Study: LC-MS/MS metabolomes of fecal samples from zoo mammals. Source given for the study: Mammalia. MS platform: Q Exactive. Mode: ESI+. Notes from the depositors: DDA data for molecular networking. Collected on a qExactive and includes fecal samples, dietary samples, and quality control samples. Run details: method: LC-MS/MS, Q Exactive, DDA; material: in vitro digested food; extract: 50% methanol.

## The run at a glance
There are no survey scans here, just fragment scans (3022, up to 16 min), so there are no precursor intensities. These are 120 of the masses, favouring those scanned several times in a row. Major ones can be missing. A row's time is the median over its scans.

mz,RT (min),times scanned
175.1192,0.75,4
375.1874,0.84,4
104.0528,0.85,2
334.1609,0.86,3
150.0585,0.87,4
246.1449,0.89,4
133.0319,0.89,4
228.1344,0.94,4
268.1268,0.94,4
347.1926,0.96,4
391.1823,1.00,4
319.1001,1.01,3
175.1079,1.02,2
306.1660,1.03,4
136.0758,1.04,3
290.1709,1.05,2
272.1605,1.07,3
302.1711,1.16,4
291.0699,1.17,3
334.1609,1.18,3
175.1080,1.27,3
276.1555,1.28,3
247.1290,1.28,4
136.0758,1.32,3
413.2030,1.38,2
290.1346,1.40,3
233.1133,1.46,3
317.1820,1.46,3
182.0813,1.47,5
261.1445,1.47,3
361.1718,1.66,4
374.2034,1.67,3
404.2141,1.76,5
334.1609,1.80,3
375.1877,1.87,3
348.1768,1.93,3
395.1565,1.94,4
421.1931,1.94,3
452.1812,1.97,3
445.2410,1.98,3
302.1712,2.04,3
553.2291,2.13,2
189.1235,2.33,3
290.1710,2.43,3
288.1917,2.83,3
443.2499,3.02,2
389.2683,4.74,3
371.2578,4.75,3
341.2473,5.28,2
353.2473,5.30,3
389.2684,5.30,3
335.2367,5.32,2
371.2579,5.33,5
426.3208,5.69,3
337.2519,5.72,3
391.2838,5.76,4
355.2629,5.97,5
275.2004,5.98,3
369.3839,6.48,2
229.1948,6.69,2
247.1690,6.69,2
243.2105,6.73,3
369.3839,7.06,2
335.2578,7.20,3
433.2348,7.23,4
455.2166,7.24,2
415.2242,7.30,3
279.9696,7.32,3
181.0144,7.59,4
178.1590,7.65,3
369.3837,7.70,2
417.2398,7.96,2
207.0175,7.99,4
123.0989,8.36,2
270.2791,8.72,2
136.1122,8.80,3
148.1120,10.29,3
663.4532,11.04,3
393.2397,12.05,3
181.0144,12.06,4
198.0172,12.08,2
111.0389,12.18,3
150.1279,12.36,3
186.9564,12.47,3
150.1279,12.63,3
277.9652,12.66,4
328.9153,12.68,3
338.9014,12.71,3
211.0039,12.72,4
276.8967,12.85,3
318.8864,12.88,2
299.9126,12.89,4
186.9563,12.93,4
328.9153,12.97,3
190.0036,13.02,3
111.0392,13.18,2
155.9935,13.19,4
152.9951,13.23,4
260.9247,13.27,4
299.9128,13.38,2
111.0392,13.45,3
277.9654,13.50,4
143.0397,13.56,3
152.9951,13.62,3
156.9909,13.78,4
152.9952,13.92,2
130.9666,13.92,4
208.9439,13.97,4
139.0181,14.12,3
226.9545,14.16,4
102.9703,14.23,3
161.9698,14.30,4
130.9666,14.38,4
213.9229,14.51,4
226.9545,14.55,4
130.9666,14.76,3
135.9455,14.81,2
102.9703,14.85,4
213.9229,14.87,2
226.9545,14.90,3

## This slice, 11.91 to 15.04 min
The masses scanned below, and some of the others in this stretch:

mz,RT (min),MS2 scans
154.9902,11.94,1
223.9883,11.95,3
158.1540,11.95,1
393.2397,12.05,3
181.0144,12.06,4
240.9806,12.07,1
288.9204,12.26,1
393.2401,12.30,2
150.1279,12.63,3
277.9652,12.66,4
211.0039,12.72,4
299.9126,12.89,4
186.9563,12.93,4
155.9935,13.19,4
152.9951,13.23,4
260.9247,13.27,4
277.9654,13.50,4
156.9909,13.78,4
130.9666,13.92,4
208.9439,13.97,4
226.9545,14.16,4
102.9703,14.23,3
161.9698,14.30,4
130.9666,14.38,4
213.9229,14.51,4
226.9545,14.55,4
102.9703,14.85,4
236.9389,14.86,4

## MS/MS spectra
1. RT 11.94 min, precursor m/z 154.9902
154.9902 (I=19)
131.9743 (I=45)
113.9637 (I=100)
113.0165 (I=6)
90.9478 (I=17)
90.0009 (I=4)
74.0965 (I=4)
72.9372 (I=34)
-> Reads as inorganic or metal-containing ion. (p = 0.80)

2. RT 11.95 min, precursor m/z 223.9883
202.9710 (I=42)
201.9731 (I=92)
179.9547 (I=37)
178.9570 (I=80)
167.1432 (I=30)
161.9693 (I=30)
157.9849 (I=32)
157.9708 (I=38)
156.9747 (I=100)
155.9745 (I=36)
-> Reads as inorganic or metal-containing ion. (p = 0.80)

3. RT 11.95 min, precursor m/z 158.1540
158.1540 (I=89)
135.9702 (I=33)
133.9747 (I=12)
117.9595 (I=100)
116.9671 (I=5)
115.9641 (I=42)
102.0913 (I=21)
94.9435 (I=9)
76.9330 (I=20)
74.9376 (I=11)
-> Best ion formula, uncertain: C9H20NO+. This spectrum alone may not be enough to confirm it. Some main peaks are unassigned, so the spectrum may be mixed.

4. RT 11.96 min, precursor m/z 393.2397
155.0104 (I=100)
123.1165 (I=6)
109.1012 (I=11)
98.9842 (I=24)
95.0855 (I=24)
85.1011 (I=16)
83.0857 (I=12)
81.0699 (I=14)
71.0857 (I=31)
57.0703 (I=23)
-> The ion is C19H38O6P+. (p = 1.00). Likely class: Glycerophospholipids.
Peak formulas, by exact mass: 57.0703: C4H9+; 71.0857: C5H11+; 81.0699: C6H9+; 83.0857: C6H11+; 85.1011: C6H13+; 95.0855: C7H11+; 98.9842: H4O4P+; 109.1012: C8H13+; 123.1165: C9H15+; 155.0104: C3H8O5P+

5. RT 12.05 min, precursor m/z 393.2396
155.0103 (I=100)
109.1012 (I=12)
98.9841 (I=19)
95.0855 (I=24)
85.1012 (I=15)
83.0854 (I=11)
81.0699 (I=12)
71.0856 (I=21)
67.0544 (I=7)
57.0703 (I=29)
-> The ion is C19H38O6P+. (p = 1.00). Likely class: Glycerophospholipids.
Peak formulas, by exact mass: 57.0703: C4H9+; 67.0544: C5H7+; 71.0856: C5H11+; 81.0699: C6H9+; 83.0854: C6H11+; 85.1012: C6H13+; 95.0855: C7H11+; 98.9841: H4O4P+; 109.1012: C8H13+; 155.0103: C3H8O5P+

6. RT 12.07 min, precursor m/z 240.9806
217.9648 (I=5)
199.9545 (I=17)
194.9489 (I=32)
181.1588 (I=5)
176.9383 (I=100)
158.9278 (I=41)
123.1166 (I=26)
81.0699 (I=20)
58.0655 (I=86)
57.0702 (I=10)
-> Unassigned.

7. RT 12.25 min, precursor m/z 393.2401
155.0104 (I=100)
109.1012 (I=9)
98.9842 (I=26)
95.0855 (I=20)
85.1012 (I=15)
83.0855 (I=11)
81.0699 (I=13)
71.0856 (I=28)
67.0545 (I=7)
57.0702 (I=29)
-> The ion is C19H38O6P+. (p = 1.00). Likely class: Glycerophospholipids.
Peak formulas, by exact mass: 57.0702: C4H9+; 67.0545: C5H7+; 71.0856: C5H11+; 81.0699: C6H9+; 83.0855: C6H11+; 85.1012: C6H13+; 95.0855: C7H11+; 98.9842: H4O4P+; 109.1012: C8H13+; 155.0104: C3H8O5P+

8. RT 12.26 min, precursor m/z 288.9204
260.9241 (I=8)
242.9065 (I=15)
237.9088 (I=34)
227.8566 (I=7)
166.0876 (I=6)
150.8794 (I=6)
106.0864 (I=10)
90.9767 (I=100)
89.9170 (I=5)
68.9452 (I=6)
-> Reads as inorganic or metal-containing ion. (p = 0.65)

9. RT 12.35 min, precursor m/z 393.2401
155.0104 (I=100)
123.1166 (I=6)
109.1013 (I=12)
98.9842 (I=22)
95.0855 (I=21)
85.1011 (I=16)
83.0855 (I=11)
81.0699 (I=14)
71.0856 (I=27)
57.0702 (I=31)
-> The ion is C19H38O6P+. (p = 1.00). Likely class: Glycerophospholipids.
Peak formulas, by exact mass: 57.0702: C4H9+; 71.0856: C5H11+; 81.0699: C6H9+; 83.0855: C6H11+; 85.1011: C6H13+; 95.0855: C7H11+; 98.9842: H4O4P+; 109.1013: C8H13+; 123.1166: C9H15+; 155.0104: C3H8O5P+

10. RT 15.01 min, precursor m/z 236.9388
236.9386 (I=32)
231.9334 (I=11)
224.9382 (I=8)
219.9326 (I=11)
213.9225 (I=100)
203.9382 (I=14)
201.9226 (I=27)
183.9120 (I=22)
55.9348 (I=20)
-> Reads as inorganic or metal-containing ion. (p = 0.80)

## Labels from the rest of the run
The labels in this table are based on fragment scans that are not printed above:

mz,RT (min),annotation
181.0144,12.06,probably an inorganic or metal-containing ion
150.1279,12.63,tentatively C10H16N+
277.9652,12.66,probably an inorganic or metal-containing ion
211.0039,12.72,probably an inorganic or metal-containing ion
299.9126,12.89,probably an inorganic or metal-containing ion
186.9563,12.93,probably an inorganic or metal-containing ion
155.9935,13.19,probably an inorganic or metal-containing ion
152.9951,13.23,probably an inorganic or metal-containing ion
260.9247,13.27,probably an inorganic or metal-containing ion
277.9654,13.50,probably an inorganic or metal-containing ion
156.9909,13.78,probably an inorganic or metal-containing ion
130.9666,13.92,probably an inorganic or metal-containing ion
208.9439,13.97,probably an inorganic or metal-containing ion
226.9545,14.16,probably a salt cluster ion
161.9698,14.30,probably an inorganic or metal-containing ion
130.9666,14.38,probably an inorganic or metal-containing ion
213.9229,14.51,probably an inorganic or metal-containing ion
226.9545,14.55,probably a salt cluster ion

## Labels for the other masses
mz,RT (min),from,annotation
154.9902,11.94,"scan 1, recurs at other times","probably an inorganic or metal-containing ion (perhaps background, or a peak's tail)"
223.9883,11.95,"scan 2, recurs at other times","probably an inorganic or metal-containing ion (perhaps background, or a peak's tail)"
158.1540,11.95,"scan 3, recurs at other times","tentatively C9H20NO+ (the spectrum may be mixed) (perhaps background, or a peak's tail)"
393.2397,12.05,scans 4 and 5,C19H38O6P+
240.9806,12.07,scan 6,no label
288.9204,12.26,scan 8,probably an inorganic or metal-containing ion
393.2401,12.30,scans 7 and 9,C19H38O6P+
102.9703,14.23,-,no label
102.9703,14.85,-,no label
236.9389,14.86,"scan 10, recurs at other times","probably an inorganic or metal-containing ion (perhaps background, or a peak's tail)"